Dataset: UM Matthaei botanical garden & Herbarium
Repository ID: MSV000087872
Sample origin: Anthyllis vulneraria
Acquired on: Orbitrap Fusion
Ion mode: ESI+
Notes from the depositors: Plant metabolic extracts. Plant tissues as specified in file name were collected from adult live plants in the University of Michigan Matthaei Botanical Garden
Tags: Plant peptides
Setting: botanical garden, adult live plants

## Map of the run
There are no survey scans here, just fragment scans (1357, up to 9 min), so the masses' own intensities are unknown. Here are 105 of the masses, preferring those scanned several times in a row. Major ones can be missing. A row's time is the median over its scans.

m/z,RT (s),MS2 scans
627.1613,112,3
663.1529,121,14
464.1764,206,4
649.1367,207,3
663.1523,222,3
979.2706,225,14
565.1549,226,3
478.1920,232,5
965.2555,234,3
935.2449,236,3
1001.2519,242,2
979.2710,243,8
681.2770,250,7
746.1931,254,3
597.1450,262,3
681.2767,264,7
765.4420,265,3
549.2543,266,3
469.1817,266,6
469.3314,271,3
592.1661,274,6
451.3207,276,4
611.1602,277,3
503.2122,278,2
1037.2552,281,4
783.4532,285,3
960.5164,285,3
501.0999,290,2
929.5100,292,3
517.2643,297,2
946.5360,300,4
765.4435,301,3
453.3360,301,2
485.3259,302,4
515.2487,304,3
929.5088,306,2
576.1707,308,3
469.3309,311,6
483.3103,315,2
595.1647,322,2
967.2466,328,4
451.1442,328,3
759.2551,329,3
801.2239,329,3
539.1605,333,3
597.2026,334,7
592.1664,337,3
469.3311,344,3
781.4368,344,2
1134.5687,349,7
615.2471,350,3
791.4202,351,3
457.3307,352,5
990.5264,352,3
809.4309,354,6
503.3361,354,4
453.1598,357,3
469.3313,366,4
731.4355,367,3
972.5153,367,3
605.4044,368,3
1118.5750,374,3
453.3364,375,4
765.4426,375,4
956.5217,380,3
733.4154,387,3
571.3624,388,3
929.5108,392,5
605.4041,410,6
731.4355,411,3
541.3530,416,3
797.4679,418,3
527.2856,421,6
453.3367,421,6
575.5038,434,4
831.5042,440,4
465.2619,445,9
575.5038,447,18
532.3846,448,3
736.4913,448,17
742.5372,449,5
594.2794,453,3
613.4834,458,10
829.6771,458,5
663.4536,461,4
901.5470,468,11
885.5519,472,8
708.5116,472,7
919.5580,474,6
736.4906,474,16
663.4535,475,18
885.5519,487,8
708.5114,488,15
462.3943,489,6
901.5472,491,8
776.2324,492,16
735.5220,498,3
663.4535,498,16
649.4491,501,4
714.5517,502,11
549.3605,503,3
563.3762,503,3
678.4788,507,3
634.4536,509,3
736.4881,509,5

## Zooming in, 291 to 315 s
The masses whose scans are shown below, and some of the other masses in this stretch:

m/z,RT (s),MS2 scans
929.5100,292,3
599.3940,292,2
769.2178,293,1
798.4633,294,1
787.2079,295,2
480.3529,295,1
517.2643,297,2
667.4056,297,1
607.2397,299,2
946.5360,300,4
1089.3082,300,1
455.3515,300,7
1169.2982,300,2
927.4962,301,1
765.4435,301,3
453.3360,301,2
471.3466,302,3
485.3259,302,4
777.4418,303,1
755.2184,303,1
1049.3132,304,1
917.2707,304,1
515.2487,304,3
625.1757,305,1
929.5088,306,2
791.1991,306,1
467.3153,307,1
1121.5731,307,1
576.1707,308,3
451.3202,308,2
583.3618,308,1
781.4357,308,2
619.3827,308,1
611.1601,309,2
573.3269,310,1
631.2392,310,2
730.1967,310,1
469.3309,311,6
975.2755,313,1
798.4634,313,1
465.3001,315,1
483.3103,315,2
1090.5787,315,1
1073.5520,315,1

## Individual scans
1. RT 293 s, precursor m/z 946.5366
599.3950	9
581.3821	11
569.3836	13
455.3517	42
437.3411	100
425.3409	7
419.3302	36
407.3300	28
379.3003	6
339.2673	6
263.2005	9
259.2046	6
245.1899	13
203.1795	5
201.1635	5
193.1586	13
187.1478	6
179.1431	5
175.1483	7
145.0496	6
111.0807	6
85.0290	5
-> C47H80NO18+; most likely C47H76O18 as [M+NH4]+. No structure assigned. (p = 0.91). Class: Prenol lipids.
Peak assignments: m/z 599.3950 C36H55O7+; m/z 569.3836 C35H53O6+; m/z 455.3517 C30H47O3+; m/z 437.3411 C30H45O2+; m/z 425.3409 C29H45O2+; m/z 419.3302 C30H43O+; m/z 407.3300 C29H43O+; m/z 379.3003 C27H39O+; m/z 339.2673 C24H35O+; m/z 263.2005 C17H27O2+; m/z 245.1899 C17H25O+; m/z 203.1795 C15H23+; m/z 201.1635 C15H21+; m/z 193.1586 C13H21O+; m/z 187.1478 C14H19+; m/z 179.1431 C12H19O+; m/z 175.1483 C13H19+; m/z 111.0807 C7H11O+; m/z 85.0290 C4H5O2+

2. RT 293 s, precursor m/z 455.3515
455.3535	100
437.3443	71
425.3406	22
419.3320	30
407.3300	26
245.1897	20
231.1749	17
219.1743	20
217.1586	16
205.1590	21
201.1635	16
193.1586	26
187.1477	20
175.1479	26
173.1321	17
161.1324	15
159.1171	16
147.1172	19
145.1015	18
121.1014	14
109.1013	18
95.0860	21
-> Level 3: related to the [M+H]+ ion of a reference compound, C=C(C)C1CCC2(C(=O)O)CCC3(C)C(CCC4C5(C)CCC(=O)C(C)(C)C5C(O)CC43C)C12, with -O (-15.9949 Da). (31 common, 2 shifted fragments) So [M+H]+ of C30H46O3. The scaffold is a hypothesis.
Peak assignments: m/z 455.3535 C30H47O3+ precursor; m/z 437.3443 C30H45O2+ (H2O lost); m/z 419.3320 C30H43O+ (2 H2O lost); m/z 407.3300 C29H43O+ (CH4O2 lost); m/z 231.1749 C16H23O+; m/z 219.1743 C15H23O+; m/z 217.1586 C15H21O+; m/z 205.1590 C14H21O+; m/z 201.1635 C15H21+; m/z 193.1586 C13H21O+; m/z 187.1477 C14H19+; m/z 175.1479 C13H19+; m/z 173.1321 C13H17+; m/z 161.1324 C12H17+; m/z 159.1171 C12H15+; m/z 147.1172 C11H15+; m/z 145.1015 C11H13+; m/z 121.1014 C9H13+; m/z 109.1013 C8H13+; m/z 95.0860 C7H11+

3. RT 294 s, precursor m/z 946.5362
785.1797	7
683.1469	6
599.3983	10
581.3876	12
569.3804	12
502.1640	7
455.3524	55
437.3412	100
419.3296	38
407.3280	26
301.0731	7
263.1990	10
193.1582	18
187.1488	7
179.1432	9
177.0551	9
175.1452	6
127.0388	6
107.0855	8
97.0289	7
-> C47H80NO18+; most likely C47H76O18 as [M+NH4]+. No structure assigned. (p = 0.94). Class: Prenol lipids.
Peak assignments: m/z 455.3524 C30H47O3+; m/z 437.3412 C30H45O2+; m/z 419.3296 C30H43O+; m/z 193.1582 C13H21O+; m/z 187.1488 C14H19+; m/z 179.1432 C12H19O+; m/z 177.0551 C10H9O3+; m/z 127.0388 C6H7O3+; m/z 107.0855 C8H11+; m/z 97.0289 C5H5O2+

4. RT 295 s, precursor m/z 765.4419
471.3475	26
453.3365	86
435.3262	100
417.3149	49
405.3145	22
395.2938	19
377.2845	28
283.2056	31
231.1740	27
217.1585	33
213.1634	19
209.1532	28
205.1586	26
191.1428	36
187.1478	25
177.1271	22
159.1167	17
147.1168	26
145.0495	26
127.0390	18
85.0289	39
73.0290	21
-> Composition C41H65O13+; not identified further. (p = 1.00).
Peak assignments: m/z 471.3475 C30H47O4+; m/z 453.3365 C30H45O3+; m/z 435.3262 C30H43O2+; m/z 417.3149 C30H41O+; m/z 405.3145 C29H41O+; m/z 395.2938 C27H39O2+; m/z 377.2845 C27H37O+; m/z 283.2056 C20H27O+; m/z 231.1740 C16H23O+; m/z 217.1585 C15H21O+; m/z 213.1634 C16H21+; m/z 209.1532 C13H21O2+; m/z 205.1586 C14H21O+; m/z 191.1428 C13H19O+; m/z 187.1478 C14H19+; m/z 177.1271 C12H17O+; m/z 159.1167 C12H15+; m/z 147.1168 C11H15+; m/z 127.0390 C6H7O3+; m/z 85.0289 C4H5O2+; m/z 73.0290 C3H5O2+

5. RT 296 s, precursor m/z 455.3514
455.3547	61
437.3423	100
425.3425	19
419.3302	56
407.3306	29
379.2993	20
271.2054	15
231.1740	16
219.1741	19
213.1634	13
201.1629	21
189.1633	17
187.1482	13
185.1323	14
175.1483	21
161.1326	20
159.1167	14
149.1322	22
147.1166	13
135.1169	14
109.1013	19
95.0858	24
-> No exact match. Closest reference: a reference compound, C=C(C)C1CCC2(C(=O)O)CCC3(C)C(CCC4C5(C)CCC(=O)C(C)(C)C5C(O)CC43C)C12 ([M+H]+ 471.3469), shifted by -15.9949 (-O). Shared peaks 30, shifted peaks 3. That gives C30H46O3 ([M+H]+). Treat the relationship as a lead only.
Peak assignments: m/z 455.3547 C30H47O3+ precursor; m/z 437.3423 C30H45O2+ (H2O lost); m/z 419.3302 C30H43O+ (2 H2O lost); m/z 407.3306 C29H43O+ (CH4O2 lost); m/z 231.1740 C16H23O+; m/z 219.1741 C15H23O+; m/z 213.1634 C16H21+; m/z 189.1633 C14H21+; m/z 187.1482 C14H19+; m/z 185.1323 C14H17+; m/z 175.1483 C13H19+; m/z 161.1326 C12H17+; m/z 159.1167 C12H15+; m/z 149.1322 C11H17+; m/z 147.1166 C11H15+; m/z 135.1169 C10H15+; m/z 109.1013 C8H13+; m/z 95.0858 C7H11+

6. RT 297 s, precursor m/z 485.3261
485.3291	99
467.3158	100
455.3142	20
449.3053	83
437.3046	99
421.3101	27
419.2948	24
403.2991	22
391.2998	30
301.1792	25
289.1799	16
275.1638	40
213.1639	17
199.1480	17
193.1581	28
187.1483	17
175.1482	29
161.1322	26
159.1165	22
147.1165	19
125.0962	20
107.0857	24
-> Composition C30H45O5+; not identified further. (p = 1.00).
Peak assignments: m/z 485.3291 C30H45O5+ precursor; m/z 467.3158 C30H43O4+ (H2O lost); m/z 449.3053 C30H41O3+ (2 H2O lost); m/z 437.3046 C29H41O3+ (CH4O2 lost); m/z 421.3101 C29H41O2+ (CH2O2 + H2O lost); m/z 419.2948 C29H39O2+; m/z 403.2991 C29H39O+; m/z 391.2998 C28H39O+ (C2H6O4 lost); m/z 301.1792 C19H25O3+ (C11H20O2 lost); m/z 289.1799 C18H25O3+ (C12H20O2 lost); m/z 275.1638 C17H23O3+; m/z 213.1639 C16H21+; m/z 199.1480 C15H19+; m/z 187.1483 C14H19+; m/z 175.1482 C13H19+; m/z 161.1322 C12H17+; m/z 159.1165 C12H15+; m/z 147.1165 C11H15+; m/z 125.0962 C8H13O+; m/z 107.0857 C8H11+

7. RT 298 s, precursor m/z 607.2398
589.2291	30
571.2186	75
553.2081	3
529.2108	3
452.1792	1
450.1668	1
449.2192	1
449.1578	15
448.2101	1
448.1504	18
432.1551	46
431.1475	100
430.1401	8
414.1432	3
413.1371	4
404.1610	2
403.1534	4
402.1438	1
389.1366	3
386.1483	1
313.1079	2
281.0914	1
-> Ion formula probably C28H40NaO13+. This scan alone may not settle the call. Much of the strong signal is not assigned to this ion.

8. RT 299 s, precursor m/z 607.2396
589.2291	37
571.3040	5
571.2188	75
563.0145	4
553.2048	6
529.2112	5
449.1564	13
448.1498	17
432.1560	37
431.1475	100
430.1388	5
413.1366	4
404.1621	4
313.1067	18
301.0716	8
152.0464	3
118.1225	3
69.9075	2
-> Ion formula probably C28H40NaO13+. This scan alone may not settle the call.

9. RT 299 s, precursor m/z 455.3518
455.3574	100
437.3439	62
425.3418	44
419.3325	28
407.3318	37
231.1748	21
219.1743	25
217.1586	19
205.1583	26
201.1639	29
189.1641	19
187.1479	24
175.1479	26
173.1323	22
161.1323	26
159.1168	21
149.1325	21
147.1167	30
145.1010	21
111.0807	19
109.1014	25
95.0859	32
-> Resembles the [M+H]+ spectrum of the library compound (C=C(C)C1CCC2(C(=O)O)CCC3(C)C(CCC4C5(C)CCC(=O)C(C)(C)C5C(O)CC43C)C12, m/z 471.3469); the precursor differs by -O. (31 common, 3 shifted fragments) Ion C30H47O3+, neutral C30H46O3. The link is tentative.
Peak assignments: m/z 455.3574 C30H47O3+ precursor; m/z 437.3439 C30H45O2+ (H2O lost); m/z 419.3325 C30H43O+ (2 H2O lost); m/z 407.3318 C29H43O+ (CH4O2 lost); m/z 231.1748 C16H23O+; m/z 219.1743 C15H23O+; m/z 217.1586 C15H21O+; m/z 205.1583 C14H21O+; m/z 201.1639 C15H21+; m/z 189.1641 C14H21+; m/z 187.1479 C14H19+; m/z 175.1479 C13H19+; m/z 173.1323 C13H17+; m/z 161.1323 C12H17+; m/z 159.1168 C12H15+; m/z 149.1325 C11H17+; m/z 147.1167 C11H15+; m/z 145.1010 C11H13+; m/z 109.1014 C8H13+; m/z 95.0859 C7H11+

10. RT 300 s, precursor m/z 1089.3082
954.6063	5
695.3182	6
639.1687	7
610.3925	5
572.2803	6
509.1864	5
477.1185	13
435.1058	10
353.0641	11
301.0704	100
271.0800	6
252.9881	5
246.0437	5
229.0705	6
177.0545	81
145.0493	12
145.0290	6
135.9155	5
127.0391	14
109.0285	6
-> Ion formula probably C50H57O27+. Another ion of the same compound would help confirm this. (p = 0.82).
Peak assignments: m/z 509.1864 C21H33O14+; m/z 477.1185 C26H21O9+; m/z 301.0704 C16H13O6+; m/z 229.0705 C10H13O6+; m/z 177.0545 C10H9O3+; m/z 145.0290 C9H5O2+; m/z 127.0391 C6H7O3+; m/z 109.0285 C6H5O2+

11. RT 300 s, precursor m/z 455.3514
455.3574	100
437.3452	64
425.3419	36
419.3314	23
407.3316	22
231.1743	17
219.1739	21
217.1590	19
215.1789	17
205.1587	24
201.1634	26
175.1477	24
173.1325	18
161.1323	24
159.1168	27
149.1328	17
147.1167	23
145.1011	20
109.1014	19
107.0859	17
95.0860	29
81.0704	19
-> Mass differences fit CH2O to 425.3419, 2 H2O to 419.3314. Small ions: 173.1325 C13H17+, 161.1323 C12H17+, 159.1168 C12H15+, 149.1328 C11H17+, 147.1167 C11H15+, 145.1011 C11H13+, 109.1014 C8H13+, 107.0859 C8H11+, 95.0860 C7H11+, 81.0704 C6H9+.

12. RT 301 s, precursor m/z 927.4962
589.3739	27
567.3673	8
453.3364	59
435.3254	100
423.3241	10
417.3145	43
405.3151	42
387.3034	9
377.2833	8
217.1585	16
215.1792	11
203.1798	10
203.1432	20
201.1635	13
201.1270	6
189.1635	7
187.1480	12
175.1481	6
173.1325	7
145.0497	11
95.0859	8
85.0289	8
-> C47H75O18+; most likely C47H74O18 as [M+H]+. No structure assigned. (p = 0.81). Class: Prenol lipids.
Peak assignments: m/z 589.3739 C34H53O8+; m/z 567.3673 C35H51O6+; m/z 453.3364 C30H45O3+; m/z 435.3254 C30H43O2+; m/z 417.3145 C30H41O+; m/z 405.3151 C29H41O+; m/z 377.2833 C27H37O+; m/z 217.1585 C15H21O+; m/z 215.1792 C16H23+; m/z 203.1798 C15H23+; m/z 203.1432 C14H19O+; m/z 201.1635 C15H21+; m/z 201.1270 C14H17O+; m/z 189.1635 C14H21+; m/z 187.1480 C14H19+; m/z 175.1481 C13H19+; m/z 173.1325 C13H17+; m/z 95.0859 C7H11+; m/z 85.0289 C4H5O2+

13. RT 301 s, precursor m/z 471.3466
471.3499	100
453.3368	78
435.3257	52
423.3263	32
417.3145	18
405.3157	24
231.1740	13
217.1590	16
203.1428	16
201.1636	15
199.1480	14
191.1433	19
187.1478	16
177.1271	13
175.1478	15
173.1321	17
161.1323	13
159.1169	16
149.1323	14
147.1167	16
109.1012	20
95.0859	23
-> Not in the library, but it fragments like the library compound (CC1CCC2(C(=O)O)CCC3(C)C(=CCC4C5(C)C(O)C(O)C(O)C(C)(C)C5CCC43C)C2C1(C)O) offset by -34.0055 = -H2O2. (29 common, 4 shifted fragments) Likely C30H46O4, observed as [M+H]+. The scaffold is a hypothesis.
Peak assignments: m/z 471.3499 C30H47O4+ precursor; m/z 453.3368 C30H45O3+ (H2O lost); m/z 435.3257 C30H43O2+ (2 H2O lost); m/z 423.3263 C29H43O2+ (CH4O2 lost); m/z 417.3145 C30H41O+ (3 H2O lost); m/z 405.3157 C29H41O+; m/z 231.1740 C16H23O+; m/z 217.1590 C15H21O+; m/z 203.1428 C14H19O+; m/z 201.1636 C15H21+; m/z 199.1480 C15H19+; m/z 191.1433 C13H19O+; m/z 187.1478 C14H19+; m/z 175.1478 C13H19+; m/z 173.1321 C13H17+; m/z 161.1323 C12H17+; m/z 159.1169 C12H15+; m/z 149.1323 C11H17+; m/z 147.1167 C11H15+; m/z 95.0859 C7H11+

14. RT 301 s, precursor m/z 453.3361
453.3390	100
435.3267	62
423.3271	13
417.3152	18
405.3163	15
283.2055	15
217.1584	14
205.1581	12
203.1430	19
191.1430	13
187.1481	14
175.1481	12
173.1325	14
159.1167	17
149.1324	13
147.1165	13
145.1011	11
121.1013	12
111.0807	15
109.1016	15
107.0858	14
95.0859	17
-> Composition C30H45O3+; not identified further. May be an in-source fragment. (p = 1.00).
Peak assignments: m/z 453.3390 C30H45O3+ precursor; m/z 435.3267 C30H43O2+ (H2O lost); m/z 423.3271 C29H43O2+ (CH2O lost); m/z 417.3152 C30H41O+ (2 H2O lost); m/z 405.3163 C29H41O+ (CH4O2 lost); m/z 283.2055 C20H27O+ (C10H18O2 lost); m/z 217.1584 C15H21O+; m/z 203.1430 C14H19O+; m/z 191.1430 C13H19O+; m/z 187.1481 C14H19+; m/z 175.1481 C13H19+; m/z 173.1325 C13H17+; m/z 159.1167 C12H15+; m/z 149.1324 C11H17+; m/z 147.1165 C11H15+; m/z 145.1011 C11H13+; m/z 121.1013 C9H13+; m/z 111.0807 C7H11O+; m/z 109.1016 C8H13+; m/z 107.0858 C8H11+; m/z 95.0859 C7H11+

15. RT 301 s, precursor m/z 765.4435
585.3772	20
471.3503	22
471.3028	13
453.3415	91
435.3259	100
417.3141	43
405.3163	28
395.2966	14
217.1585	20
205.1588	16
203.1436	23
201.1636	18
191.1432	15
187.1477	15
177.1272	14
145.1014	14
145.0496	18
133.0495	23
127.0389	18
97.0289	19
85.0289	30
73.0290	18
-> Composition C41H65O13+; not identified further. (p = 1.00).
Peak assignments: m/z 585.3772 C35H53O7+ (C6H12O6 lost); m/z 471.3503 C30H47O4+; m/z 453.3415 C23H49O8+; m/z 435.3259 C30H43O2+; m/z 417.3141 C30H41O+; m/z 405.3163 C29H41O+; m/z 395.2966 C27H39O2+; m/z 217.1585 C15H21O+; m/z 205.1588 C14H21O+; m/z 203.1436 C14H19O+; m/z 201.1636 C15H21+; m/z 191.1432 C13H19O+; m/z 187.1477 C14H19+; m/z 177.1272 C12H17O+; m/z 145.1014 C11H13+; m/z 133.0495 C5H9O4+; m/z 127.0389 C6H7O3+; m/z 97.0289 C5H5O2+; m/z 85.0289 C4H5O2+; m/z 73.0290 C3H5O2+

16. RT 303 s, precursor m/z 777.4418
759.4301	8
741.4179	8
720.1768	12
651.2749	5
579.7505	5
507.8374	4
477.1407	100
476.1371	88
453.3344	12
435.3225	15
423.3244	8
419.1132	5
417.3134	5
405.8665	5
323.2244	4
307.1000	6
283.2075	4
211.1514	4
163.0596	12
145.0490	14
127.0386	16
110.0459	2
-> Ion formula probably C42H65O13+. This scan alone may not settle the call. (p = 0.75).
Peak assignments: m/z 759.4301 C42H63O12+ (H2O lost); m/z 477.1407 C23H25O11+; m/z 419.1132 C24H19O7+; m/z 283.2075 C20H27O+; m/z 163.0596 C6H11O5+; m/z 127.0386 C6H7O3+

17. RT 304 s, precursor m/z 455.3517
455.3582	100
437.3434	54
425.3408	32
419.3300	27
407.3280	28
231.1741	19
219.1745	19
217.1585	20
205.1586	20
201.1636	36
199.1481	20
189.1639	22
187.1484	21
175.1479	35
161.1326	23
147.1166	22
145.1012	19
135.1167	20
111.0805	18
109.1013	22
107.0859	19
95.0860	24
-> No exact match. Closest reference: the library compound, C=C(C)C1CCC2(C(=O)O)CCC3(C)C(CCC4C5(C)CCC(=O)C(C)(C)C5C(O)CC43C)C12 ([M+H]+ 471.3469), shifted by -15.9949 (-O). 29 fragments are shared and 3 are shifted. Likely C30H46O3, observed as [M+H]+. The formula is firmer than the structure.
Peak assignments: m/z 455.3582 C30H47O3+ precursor; m/z 437.3434 C30H45O2+ (H2O lost); m/z 419.3300 C30H43O+ (2 H2O lost); m/z 231.1741 C16H23O+; m/z 219.1745 C15H23O+; m/z 217.1585 C15H21O+; m/z 205.1586 C14H21O+; m/z 201.1636 C15H21+; m/z 199.1481 C15H19+; m/z 189.1639 C14H21+; m/z 187.1484 C14H19+; m/z 175.1479 C13H19+; m/z 161.1326 C12H17+; m/z 147.1166 C11H15+; m/z 145.1012 C11H13+; m/z 135.1167 C10H15+; m/z 109.1013 C8H13+; m/z 107.0859 C8H11+; m/z 95.0860 C7H11+

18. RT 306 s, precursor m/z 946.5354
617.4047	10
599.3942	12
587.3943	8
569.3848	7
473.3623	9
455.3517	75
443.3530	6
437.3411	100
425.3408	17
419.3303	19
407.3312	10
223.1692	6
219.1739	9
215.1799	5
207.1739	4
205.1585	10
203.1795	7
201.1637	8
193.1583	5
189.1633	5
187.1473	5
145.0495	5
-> C47H80NO18+; most likely C47H76O18 as [M+NH4]+. No structure assigned. (p = 0.93). Class: Prenol lipids.
Peak assignments: m/z 617.4047 C36H57O8+; m/z 599.3942 C36H55O7+; m/z 587.3943 C35H55O7+; m/z 569.3848 C35H53O6+; m/z 473.3623 C30H49O4+; m/z 455.3517 C30H47O3+; m/z 443.3530 C29H47O3+; m/z 437.3411 C30H45O2+; m/z 425.3408 C29H45O2+; m/z 419.3303 C30H43O+; m/z 407.3312 C29H43O+; m/z 223.1692 C14H23O2+; m/z 219.1739 C15H23O+; m/z 215.1799 C16H23+; m/z 207.1739 C14H23O+; m/z 205.1585 C14H21O+; m/z 203.1795 C15H23+; m/z 201.1637 C15H21+; m/z 193.1583 C13H21O+; m/z 189.1633 C14H21+

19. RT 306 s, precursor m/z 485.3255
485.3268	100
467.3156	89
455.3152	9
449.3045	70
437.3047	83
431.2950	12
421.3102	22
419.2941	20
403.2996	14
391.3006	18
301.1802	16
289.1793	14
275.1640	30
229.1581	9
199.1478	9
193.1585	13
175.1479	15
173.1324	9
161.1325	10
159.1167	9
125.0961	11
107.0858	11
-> Composition C30H45O5+; not identified further. (p = 1.00).
Peak assignments: m/z 485.3268 C30H45O5+ precursor; m/z 467.3156 C30H43O4+ (H2O lost); m/z 455.3152 C29H43O4+ (CH2O lost); m/z 449.3045 C30H41O3+ (2 H2O lost); m/z 437.3047 C29H41O3+ (CH4O2 lost); m/z 431.2950 C30H39O2+ (3 H2O lost); m/z 421.3102 C29H41O2+ (CH2O2 + H2O lost); m/z 419.2941 C29H39O2+; m/z 403.2996 C29H39O+; m/z 391.3006 C28H39O+ (C2H6O4 lost); m/z 301.1802 C19H25O3+ (C11H20O2 lost); m/z 289.1793 C18H25O3+ (C12H20O2 lost); m/z 275.1640 C17H23O3+; m/z 229.1581 C16H21O+; m/z 199.1478 C15H19+; m/z 193.1585 C13H21O+; m/z 175.1479 C13H19+; m/z 173.1324 C13H17+; m/z 161.1325 C12H17+; m/z 159.1167 C12H15+; m/z 125.0961 C8H13O+; m/z 107.0858 C8H11+

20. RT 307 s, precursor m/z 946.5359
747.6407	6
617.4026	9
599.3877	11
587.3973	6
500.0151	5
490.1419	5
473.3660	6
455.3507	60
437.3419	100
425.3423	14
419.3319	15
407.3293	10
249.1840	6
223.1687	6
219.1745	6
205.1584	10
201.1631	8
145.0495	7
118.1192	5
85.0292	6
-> C47H80NO18+; most likely C47H76O18 as [M+NH4]+. No structure assigned. (p = 0.96). Class: Prenol lipids.
Peak assignments: m/z 587.3973 C35H55O7+; m/z 490.1419 C16H28NO16+; m/z 455.3507 C30H47O3+; m/z 437.3419 C30H45O2+; m/z 425.3423 C29H45O2+; m/z 419.3319 C30H43O+; m/z 223.1687 C14H23O2+; m/z 219.1745 C15H23O+; m/z 205.1584 C14H21O+; m/z 85.0292 C4H5O2+

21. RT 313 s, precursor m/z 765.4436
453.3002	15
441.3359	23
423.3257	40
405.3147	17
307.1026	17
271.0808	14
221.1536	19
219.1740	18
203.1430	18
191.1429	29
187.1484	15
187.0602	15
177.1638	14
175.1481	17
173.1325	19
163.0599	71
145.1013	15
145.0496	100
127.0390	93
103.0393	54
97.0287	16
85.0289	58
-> C41H65O13+; most likely C41H64O13 as [M+H]+. No structure assigned. (p = 0.83).
Peak assignments: m/z 453.3002 C29H41O4+; m/z 441.3359 C29H45O3+; m/z 423.3257 C29H43O2+; m/z 405.3147 C29H41O+; m/z 307.1026 C12H19O9+; m/z 271.0808 C12H15O7+; m/z 221.1536 C14H21O2+; m/z 219.1740 C15H23O+; m/z 203.1430 C14H19O+; m/z 191.1429 C13H19O+; m/z 187.1484 C14H19+; m/z 187.0602 C8H11O5+; m/z 177.1638 C13H21+; m/z 175.1481 C13H19+; m/z 173.1325 C13H17+; m/z 163.0599 C6H11O5+; m/z 145.1013 C11H13+; m/z 127.0390 C6H7O3+; m/z 103.0393 C4H7O3+; m/z 97.0287 C5H5O2+; m/z 85.0289 C4H5O2+

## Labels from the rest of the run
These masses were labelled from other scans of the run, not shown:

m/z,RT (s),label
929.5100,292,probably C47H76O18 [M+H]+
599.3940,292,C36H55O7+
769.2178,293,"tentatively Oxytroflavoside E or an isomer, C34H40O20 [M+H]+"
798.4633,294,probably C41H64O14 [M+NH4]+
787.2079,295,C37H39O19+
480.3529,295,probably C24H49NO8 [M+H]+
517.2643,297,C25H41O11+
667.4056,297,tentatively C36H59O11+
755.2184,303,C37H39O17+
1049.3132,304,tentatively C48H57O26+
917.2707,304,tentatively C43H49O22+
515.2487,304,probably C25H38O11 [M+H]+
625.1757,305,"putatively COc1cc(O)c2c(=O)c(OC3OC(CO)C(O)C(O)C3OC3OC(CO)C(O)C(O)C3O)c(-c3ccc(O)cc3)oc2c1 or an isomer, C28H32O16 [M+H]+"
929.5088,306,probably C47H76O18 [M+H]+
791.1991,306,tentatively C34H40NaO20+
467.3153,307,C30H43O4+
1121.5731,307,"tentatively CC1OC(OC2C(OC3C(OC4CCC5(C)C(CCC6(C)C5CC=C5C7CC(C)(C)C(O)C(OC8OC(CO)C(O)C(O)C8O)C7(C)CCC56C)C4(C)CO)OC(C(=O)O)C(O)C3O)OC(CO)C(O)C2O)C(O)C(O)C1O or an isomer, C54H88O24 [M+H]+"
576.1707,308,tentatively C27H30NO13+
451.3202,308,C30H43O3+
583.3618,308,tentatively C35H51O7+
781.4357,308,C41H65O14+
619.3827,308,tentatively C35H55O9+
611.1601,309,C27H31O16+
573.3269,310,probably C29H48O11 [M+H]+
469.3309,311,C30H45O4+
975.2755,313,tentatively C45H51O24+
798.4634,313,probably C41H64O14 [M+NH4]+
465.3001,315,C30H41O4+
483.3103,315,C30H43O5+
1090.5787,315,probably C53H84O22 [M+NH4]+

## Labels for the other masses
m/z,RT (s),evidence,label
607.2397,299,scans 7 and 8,tentatively C28H40NaO13+ (the spectrum may be mixed)
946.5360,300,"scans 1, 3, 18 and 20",probably C47H76O18 [M+NH4]+
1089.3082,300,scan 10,tentatively C50H57O27+
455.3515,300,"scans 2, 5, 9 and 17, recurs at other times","probably C30H46O3 [M+H]+ (perhaps background, or a peak's tail)"
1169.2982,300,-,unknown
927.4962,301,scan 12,probably C47H74O18 [M+H]+
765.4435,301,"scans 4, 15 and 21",probably C41H64O13 [M+H]+
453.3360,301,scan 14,C30H45O3+
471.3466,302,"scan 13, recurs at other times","probably C30H46O4 [M+H]+ (perhaps background, or a peak's tail)"
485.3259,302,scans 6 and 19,C30H45O5+
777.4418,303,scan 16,tentatively C42H65O13+
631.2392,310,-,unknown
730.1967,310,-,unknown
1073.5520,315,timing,probably [M+H]+ of the molecule that gives 1090.5787 (C53H84O22)

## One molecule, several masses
- At 315 s, 2 masses probably come from one molecule, C53H84O22: 1090.5787 [M+NH4]+ and 1073.5520 [M+H]+.